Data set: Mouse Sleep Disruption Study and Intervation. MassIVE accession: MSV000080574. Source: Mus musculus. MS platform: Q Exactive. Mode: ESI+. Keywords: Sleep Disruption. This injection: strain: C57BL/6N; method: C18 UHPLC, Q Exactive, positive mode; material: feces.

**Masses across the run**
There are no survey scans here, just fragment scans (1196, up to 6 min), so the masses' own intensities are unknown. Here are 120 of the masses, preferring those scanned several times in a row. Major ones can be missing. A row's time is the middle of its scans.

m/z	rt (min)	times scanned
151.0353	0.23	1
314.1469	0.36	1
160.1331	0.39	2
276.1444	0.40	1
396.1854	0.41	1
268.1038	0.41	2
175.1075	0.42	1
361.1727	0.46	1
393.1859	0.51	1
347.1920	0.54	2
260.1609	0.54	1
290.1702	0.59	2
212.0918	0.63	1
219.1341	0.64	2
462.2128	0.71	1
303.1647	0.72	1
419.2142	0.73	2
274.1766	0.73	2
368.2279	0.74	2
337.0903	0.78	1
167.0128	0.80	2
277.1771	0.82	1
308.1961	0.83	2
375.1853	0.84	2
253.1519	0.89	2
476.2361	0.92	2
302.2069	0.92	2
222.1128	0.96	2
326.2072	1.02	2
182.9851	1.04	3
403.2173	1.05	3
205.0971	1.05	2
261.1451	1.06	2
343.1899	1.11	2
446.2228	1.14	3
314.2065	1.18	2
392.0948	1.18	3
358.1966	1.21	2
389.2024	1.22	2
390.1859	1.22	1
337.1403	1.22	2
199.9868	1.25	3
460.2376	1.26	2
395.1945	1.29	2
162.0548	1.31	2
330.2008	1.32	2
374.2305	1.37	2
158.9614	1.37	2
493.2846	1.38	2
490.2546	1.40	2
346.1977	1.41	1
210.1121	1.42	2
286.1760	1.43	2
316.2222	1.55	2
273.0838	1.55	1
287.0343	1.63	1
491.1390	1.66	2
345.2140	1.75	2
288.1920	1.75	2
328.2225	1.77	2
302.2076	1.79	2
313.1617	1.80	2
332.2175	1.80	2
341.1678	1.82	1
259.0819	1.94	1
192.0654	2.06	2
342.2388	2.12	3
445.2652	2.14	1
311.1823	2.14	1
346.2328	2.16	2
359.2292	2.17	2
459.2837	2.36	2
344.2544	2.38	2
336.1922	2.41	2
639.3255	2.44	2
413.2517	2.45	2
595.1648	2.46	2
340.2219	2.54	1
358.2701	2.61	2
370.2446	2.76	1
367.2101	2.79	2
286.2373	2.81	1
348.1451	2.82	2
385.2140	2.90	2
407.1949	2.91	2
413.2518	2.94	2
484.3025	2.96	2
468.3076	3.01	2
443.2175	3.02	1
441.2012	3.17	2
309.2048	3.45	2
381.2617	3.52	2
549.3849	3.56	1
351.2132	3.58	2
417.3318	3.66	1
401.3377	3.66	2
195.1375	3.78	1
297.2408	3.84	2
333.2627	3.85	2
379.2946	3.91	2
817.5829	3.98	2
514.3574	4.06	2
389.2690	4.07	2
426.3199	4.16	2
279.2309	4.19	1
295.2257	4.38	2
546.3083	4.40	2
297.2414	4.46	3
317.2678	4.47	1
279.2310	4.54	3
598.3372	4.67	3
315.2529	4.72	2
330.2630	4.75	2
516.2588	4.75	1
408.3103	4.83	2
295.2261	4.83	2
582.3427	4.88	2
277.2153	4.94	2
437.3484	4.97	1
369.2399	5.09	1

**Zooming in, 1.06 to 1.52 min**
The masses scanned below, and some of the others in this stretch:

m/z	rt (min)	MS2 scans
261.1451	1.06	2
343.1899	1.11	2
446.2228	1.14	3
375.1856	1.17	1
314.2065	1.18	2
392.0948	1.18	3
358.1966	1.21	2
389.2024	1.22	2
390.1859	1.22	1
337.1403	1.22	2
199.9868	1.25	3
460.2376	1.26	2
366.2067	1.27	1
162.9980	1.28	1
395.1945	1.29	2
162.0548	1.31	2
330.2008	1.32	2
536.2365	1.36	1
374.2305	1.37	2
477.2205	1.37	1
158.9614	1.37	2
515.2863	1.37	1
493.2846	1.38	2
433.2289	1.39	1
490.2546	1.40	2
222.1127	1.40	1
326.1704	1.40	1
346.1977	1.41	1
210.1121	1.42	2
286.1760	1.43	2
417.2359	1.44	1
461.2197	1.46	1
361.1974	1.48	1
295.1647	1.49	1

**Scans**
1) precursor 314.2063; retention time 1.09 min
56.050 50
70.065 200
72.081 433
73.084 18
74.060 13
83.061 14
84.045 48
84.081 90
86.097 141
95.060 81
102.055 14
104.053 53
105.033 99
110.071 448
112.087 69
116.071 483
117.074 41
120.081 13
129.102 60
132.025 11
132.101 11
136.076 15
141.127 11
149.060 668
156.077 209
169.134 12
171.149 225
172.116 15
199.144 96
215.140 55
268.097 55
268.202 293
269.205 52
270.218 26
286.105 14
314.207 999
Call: Ion C15H28N3O4+, likely [M+H]+ of C15H27N3O4; structure open.
Ranked candidates for C15H27N3O4 [M+H]+: Val-Val-Pro, CC(C)C(N)C(=O)NC(C(=O)N1CCCC1C(=O)O)C(C)C, p=0.28; other, p=0.72
Peak formulas, by exact mass: 56.050: C3H6N+; 70.065: C4H8N+; 72.081: C4H10N+; 84.045: C4H6NO+; 84.081: C5H10N+; 86.097: C5H12N+; 95.060: C5H7N2+; 105.033: C7H5O+; 110.071: C5H8N3+; 112.087: C5H10N3+; 116.071: C5H10NO2+; 129.102: C6H13N2O+; 149.060: C9H9O2+; 156.077: C6H10N3O2+; 171.149: C9H19N2O+; 199.144: C10H19N2O2+; 215.140: C10H19N2O3+ (C5H9NO lost); 268.202: C14H26N3O2+ (CH2O2 lost); 314.207: C15H28N3O4+ (precursor)

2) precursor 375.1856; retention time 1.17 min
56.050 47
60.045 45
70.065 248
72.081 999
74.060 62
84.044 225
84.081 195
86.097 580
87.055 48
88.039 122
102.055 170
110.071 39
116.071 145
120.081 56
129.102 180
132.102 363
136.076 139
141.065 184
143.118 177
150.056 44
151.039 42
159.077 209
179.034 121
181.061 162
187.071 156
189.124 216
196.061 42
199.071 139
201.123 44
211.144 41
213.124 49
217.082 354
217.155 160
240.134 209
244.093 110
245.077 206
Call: Ion C15H27N4O7+, likely [M+H]+ of C15H26N4O7; structure open. Likely class: Polypeptides.
Peak formulas, by exact mass: 56.050: C3H6N+; 60.045: C2H6NO+; 70.065: C4H8N+; 72.081: C4H10N+; 74.060: C3H8NO+; 84.044: C4H6NO+; 84.081: C5H10N+; 86.097: C5H12N+; 87.055: C3H7N2O+; 88.039: C3H6NO2+; 102.055: C4H8NO2+; 116.071: C5H10NO2+; 120.081: C8H10N+; 129.102: C6H13N2O+; 132.102: C6H14NO2+; 136.076: C8H10NO+; 141.065: C6H9N2O2+; 143.118: C7H15N2O+; 150.056: C8H8NO2+; 151.039: C8H7O3+; 159.077: C6H11N2O3+; 181.061: C8H9N2O3+; 187.071: C7H11N2O4+; 189.124: C8H17N2O3+; 196.061: C9H10NO4+; 199.071: C8H11N2O4+; 201.123: C9H17N2O3+; 211.144: C11H19N2O2+; 213.124: C10H17N2O3+; 217.082: C8H13N2O5+; 217.155: C10H21N2O3+; 240.134: C11H18N3O3+; 244.093: C9H14N3O5+; 245.077: C9H13N2O6+

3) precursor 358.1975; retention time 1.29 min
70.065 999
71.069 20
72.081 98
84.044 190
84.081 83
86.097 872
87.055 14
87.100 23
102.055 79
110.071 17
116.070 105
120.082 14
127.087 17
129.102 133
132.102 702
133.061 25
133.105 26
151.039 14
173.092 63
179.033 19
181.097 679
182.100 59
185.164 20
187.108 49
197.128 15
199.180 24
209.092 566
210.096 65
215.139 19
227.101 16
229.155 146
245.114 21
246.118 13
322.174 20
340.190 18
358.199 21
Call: Ion C16H28N3O6+, likely [M+H]+ of C16H27N3O6; structure open.
Ranked candidates for C16H27N3O6 [M+H]+: Pro-Glu-Ile, CCC(C)C(NC(=O)C(CCC(=O)O)NC(=O)C1CCCN1)C(=O)O, p=0.12; Glu-Ile-Pro, CCC(C)C(NC(=O)C(N)CCC(=O)O)C(=O)N1CCCC1C(=O)O, p=0.03; other, p=0.85
Peak formulas, by exact mass: 70.065: C4H8N+; 72.081: C4H10N+; 84.044: C4H6NO+; 84.081: C5H10N+; 86.097: C5H12N+; 102.055: C4H8NO2+; 116.070: C5H10NO2+; 129.102: C6H13N2O+; 132.102: C6H14NO2+; 173.092: C7H13N2O3+; 181.097: C9H13N2O2+; 187.108: C8H15N2O3+; 209.092: C10H13N2O3+; 229.155: C11H21N2O3+; 358.199: C16H28N3O6+ (precursor)

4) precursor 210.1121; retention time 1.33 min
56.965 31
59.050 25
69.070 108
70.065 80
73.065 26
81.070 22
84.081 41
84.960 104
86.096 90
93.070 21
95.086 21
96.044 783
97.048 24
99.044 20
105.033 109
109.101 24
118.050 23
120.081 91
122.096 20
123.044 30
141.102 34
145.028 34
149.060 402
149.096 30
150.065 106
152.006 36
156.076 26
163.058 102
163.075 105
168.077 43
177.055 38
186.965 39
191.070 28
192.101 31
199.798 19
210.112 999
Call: Ion formula C11H16NO3+; adduct and structure open.
Peak formulas, by exact mass: 69.070: C5H9+; 70.065: C4H8N+; 84.081: C5H10N+; 86.096: C5H12N+; 96.044: C5H6NO+; 105.033: C7H5O+; 120.081: C8H10N+ (C3H6O3 lost); 149.060: C9H9O2+ (C2H7NO lost); 163.075: C10H11O2+ (CH5NO lost); 210.112: C11H16NO3+ (precursor)

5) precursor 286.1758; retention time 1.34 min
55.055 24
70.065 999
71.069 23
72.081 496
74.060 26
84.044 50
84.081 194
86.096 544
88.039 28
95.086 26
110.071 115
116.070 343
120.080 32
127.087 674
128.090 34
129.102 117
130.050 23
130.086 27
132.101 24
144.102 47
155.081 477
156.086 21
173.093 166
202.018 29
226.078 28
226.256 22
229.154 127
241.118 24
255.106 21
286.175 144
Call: Ion C13H24N3O4+, likely [M+H]+ of C13H23N3O4; structure open.
Ranked candidates for C13H23N3O4 [M+H]+: Gly-Pro-Ile, CCC(C)C(NC(=O)C1CCCN1C(=O)CN)C(=O)O, p=0.16; Gly-Pro-Leu, CC(C)CC(NC(=O)C1CCCN1C(=O)CN)C(=O)O, p=0.10; other, p=0.74
Peak formulas, by exact mass: 70.065: C4H8N+; 72.081: C4H10N+; 84.044: C4H6NO+; 84.081: C5H10N+; 86.096: C5H12N+; 110.071: C5H8N3+; 116.070: C5H10NO2+; 127.087: C6H11N2O+; 129.102: C6H13N2O+; 144.102: C7H14NO2+; 155.081: C7H11N2O2+; 173.093: C7H13N2O3+; 229.154: C11H21N2O3+ (C2H3NO lost); 286.175: C13H24N3O4+ (precursor)

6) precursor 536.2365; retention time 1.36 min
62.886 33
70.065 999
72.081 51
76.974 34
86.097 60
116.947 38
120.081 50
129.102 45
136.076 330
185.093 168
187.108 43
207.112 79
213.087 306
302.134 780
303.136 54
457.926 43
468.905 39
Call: Fragments with one fitting formula: 86.097 C5H12N+, 72.081 C4H10N+, 70.065 C4H8N+. No formula scored well. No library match.

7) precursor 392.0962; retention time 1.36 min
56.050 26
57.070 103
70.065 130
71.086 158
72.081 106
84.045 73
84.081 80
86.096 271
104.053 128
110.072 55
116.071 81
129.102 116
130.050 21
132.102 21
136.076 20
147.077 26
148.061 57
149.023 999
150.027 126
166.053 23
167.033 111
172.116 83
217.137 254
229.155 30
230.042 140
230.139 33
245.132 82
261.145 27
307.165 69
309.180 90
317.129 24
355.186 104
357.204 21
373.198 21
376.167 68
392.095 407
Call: Ion C16H19NNaO9+, likely [M+Na]+ of C16H19NO9; structure open. Another ion of the same compound would help confirm this.
Peak formulas, by exact mass: 57.070: C4H9+; 70.065: C4H8N+; 71.086: C5H11+; 72.081: C4H10N+; 84.045: C4H6NO+; 84.081: C5H10N+; 86.096: C5H12N+; 116.071: C5H10NO2+; 148.061: C5H10NO4+; 149.023: C8H5O3+; 167.033: C8H7O4+; 230.042: C10H9NNaO4+; 392.095: C16H19NNaO9+ (precursor)

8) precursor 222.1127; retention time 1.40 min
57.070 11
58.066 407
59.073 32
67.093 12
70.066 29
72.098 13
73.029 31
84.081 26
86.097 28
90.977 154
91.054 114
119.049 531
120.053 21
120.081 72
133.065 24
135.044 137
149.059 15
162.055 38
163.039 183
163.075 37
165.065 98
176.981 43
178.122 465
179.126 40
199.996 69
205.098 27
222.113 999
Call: Ion formula C12H16NO3+; adduct and structure open.
Ranked candidates for C12H16NO3 [M]+: C[N+](C)(C)CC(=O)c1ccc(C(=O)O)cc1 (in silico), p=0.09; C[N+](C)(C)C(C(=O)O)C(=O)c1ccccc1 (in silico), p=0.07; other, p=0.84
Peak formulas, by exact mass: 58.066: C3H8N+; 70.066: C4H8N+; 73.029: C3H5O2+; 84.081: C5H10N+; 86.097: C5H12N+; 91.054: C7H7+; 119.049: C8H7O+; 120.081: C8H10N+; 133.065: C9H9O+ (C3H7NO2 lost); 135.044: C8H7O2+ (C4H9NO lost); 162.055: C9H8NO2+ (C3H8O lost); 163.039: C9H7O3+ (C3H9N lost); 163.075: C10H11O2+ (C2H5NO lost); 178.122: C11H16NO+ (CO2 lost); 222.113: C12H16NO3+ (precursor)

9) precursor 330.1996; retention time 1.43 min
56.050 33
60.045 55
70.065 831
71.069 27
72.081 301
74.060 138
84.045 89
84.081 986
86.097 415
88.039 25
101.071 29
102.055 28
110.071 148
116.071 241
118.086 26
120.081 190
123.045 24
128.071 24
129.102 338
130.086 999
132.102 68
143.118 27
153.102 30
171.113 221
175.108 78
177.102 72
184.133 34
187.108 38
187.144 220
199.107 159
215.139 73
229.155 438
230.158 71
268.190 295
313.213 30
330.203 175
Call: Ion formula probably C15H28N3O5+.
Peak formulas, by exact mass: 60.045: C2H6NO+; 70.065: C4H8N+; 72.081: C4H10N+; 74.060: C3H8NO+; 84.045: C4H6NO+; 84.081: C5H10N+; 86.097: C5H12N+; 110.071: C5H8N3+; 116.071: C5H10NO2+; 120.081: C8H10N+; 129.102: C6H13N2O+; 130.086: C6H12NO2+; 132.102: C6H14NO2+; 171.113: C8H15N2O2+; 175.108: C7H15N2O3+; 177.102: C10H13N2O+; 187.144: C9H19N2O2+; 199.107: C9H15N2O3+; 215.139: C10H19N2O3+; 229.155: C11H21N2O3+; 330.203: C15H28N3O5+ (precursor)

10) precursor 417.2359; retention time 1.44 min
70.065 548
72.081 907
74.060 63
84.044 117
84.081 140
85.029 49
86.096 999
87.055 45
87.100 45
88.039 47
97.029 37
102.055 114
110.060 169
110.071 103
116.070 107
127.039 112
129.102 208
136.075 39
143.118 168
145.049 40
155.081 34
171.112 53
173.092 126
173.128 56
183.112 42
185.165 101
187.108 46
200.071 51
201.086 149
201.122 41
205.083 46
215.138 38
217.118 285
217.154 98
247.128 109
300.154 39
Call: Ion C18H33N4O7+, likely [M+H]+ of C18H32N4O7; structure open.
Peak formulas, by exact mass: 70.065: C4H8N+; 72.081: C4H10N+; 74.060: C3H8NO+; 84.044: C4H6NO+; 84.081: C5H10N+; 85.029: C4H5O2+; 86.096: C5H12N+; 87.055: C3H7N2O+; 88.039: C3H6NO2+; 102.055: C4H8NO2+; 110.060: C6H8NO+; 110.071: C5H8N3+; 116.070: C5H10NO2+; 127.039: C6H7O3+; 129.102: C6H13N2O+; 143.118: C7H15N2O+; 145.049: C6H9O4+; 171.112: C8H15N2O2+; 173.092: C7H13N2O3+; 173.128: C8H17N2O2+; 183.112: C9H15N2O2+; 185.165: C10H21N2O+; 187.108: C8H15N2O3+; 200.071: C12H10NO2+; 201.086: C8H13N2O4+; 217.118: C9H17N2O4+; 217.154: C10H21N2O3+; 247.128: C10H19N2O5+

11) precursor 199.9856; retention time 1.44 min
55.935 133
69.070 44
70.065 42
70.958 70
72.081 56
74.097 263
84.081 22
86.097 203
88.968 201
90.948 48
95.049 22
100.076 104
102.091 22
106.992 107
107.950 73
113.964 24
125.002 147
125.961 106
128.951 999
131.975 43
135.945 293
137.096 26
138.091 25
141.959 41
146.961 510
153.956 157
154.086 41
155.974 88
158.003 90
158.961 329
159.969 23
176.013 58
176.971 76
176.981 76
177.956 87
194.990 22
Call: Reads as inorganic or metal-containing ion.

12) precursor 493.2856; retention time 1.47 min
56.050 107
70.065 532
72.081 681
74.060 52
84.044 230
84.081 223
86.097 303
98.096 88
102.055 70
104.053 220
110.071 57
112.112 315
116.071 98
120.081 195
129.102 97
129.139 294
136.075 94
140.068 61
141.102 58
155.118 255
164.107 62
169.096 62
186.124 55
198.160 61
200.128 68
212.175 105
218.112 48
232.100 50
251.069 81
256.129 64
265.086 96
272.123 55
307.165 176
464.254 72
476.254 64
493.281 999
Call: Fragments with one fitting formula: 129.139 C7H17N2+, 120.081 C8H10N+, 116.071 C5H10NO2+, 112.112 C7H14N+, 102.055 C4H8NO2+, 98.096 C6H12N+, 86.097 C5H12N+, 84.081 C5H10N+, 84.044 C4H6NO+, 74.060 C3H8NO+, 72.081 C4H10N+, 70.065 C4H8N+, 56.050 C3H6N+. Tentative formulas, best first: C21H41N4O9+ 0.08. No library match.

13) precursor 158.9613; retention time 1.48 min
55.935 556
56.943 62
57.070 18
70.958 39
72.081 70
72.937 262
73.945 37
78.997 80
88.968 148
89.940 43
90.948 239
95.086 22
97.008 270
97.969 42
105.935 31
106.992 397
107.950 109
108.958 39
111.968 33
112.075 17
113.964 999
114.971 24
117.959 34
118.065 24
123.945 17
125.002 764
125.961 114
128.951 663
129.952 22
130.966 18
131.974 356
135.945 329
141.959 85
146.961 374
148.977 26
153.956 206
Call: Reads as salt cluster ion.

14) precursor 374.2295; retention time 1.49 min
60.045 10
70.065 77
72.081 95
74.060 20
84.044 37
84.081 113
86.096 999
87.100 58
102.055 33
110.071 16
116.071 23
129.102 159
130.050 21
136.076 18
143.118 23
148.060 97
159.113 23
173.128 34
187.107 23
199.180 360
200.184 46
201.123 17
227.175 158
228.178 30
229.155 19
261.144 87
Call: Tentatively Ile-Ile-Glu, CCC(C)C(N)C(=O)NC(C(=O)NC(CCC(=O)O)C(=O)O)C(C)CC or a related isomer (C17H31N3O6, [M+H]+).
Ranked candidates for C17H31N3O6 [M+H]+: Ile-Ile-Glu, CCC(C)C(N)C(=O)NC(C(=O)NC(CCC(=O)O)C(=O)O)C(C)CC, p=0.16; Leu-Leu-Glu, CC(C)CC(N)C(=O)NC(CC(C)C)C(=O)NC(CCC(=O)O)C(=O)O, p=0.10; Ile-Leu-Glu, CCC(C)C(N)C(=O)NC(CC(C)C)C(=O)NC(CCC(=O)O)C(=O)O, p=0.07; Leu-Ile-Glu, CCC(C)C(NC(=O)C(N)CC(C)C)C(=O)NC(CCC(=O)O)C(=O)O, p=0.05; other, p=0.62
Peak formulas, by exact mass: 70.065: C4H8N+; 72.081: C4H10N+; 84.081: C5H10N+; 86.096: C5H12N+; 129.102: C6H13N2O+; 148.060: C5H10NO4+; 199.180: C11H23N2O+; 227.175: C12H23N2O2+; 261.144: C11H21N2O5+

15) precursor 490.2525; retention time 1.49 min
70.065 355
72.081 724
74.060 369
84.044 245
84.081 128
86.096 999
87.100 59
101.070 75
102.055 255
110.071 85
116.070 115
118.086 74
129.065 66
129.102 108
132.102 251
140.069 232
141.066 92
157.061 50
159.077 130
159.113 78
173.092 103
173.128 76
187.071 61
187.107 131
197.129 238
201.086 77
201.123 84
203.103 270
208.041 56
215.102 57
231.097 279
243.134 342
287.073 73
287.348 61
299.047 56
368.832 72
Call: Fragments with one fitting formula: 129.065 C5H9N2O2+, 118.086 C5H12NO2+, 116.070 C5H10NO2+, 102.055 C4H8NO2+, 101.070 C4H9N2O+, 86.096 C5H12N+, 84.081 C5H10N+, 84.044 C4H6NO+, 74.060 C3H8NO+, 72.081 C4H10N+, 70.065 C4H8N+. No formula scored well. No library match.

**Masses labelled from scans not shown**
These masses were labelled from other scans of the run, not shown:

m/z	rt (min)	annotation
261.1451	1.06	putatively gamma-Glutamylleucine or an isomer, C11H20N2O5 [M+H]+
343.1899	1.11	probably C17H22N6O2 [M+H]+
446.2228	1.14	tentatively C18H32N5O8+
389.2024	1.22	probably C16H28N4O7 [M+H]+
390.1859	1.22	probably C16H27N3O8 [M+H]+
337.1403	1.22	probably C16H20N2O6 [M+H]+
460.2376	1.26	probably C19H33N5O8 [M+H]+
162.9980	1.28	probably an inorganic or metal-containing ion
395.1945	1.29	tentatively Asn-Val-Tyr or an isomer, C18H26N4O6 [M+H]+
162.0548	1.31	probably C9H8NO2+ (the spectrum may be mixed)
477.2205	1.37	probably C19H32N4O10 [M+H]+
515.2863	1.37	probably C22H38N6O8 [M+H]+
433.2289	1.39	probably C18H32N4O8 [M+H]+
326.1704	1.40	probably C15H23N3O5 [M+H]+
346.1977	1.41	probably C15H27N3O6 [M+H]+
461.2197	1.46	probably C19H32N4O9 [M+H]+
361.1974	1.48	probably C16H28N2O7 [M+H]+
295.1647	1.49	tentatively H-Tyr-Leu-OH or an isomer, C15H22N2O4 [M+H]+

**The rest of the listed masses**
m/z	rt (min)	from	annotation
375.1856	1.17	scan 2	probably C15H26N4O7 [M+H]+
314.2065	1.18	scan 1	probably C15H27N3O4 [M+H]+
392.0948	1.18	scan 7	probably C16H19NO9 [M+Na]+
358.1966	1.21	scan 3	probably C16H27N3O6 [M+H]+
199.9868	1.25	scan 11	probably an inorganic or metal-containing ion
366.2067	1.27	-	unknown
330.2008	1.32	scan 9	tentatively C15H28N3O5+
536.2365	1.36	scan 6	unknown
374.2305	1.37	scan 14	tentatively Ile-Ile-Glu or an isomer, C17H31N3O6 [M+H]+
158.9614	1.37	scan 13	probably a salt cluster ion
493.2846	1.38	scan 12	unknown
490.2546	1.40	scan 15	unknown
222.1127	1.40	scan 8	C12H16NO3+
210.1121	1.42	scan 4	C11H16NO3+
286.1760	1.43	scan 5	probably C13H23N3O4 [M+H]+
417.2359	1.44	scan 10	probably C18H32N4O7 [M+H]+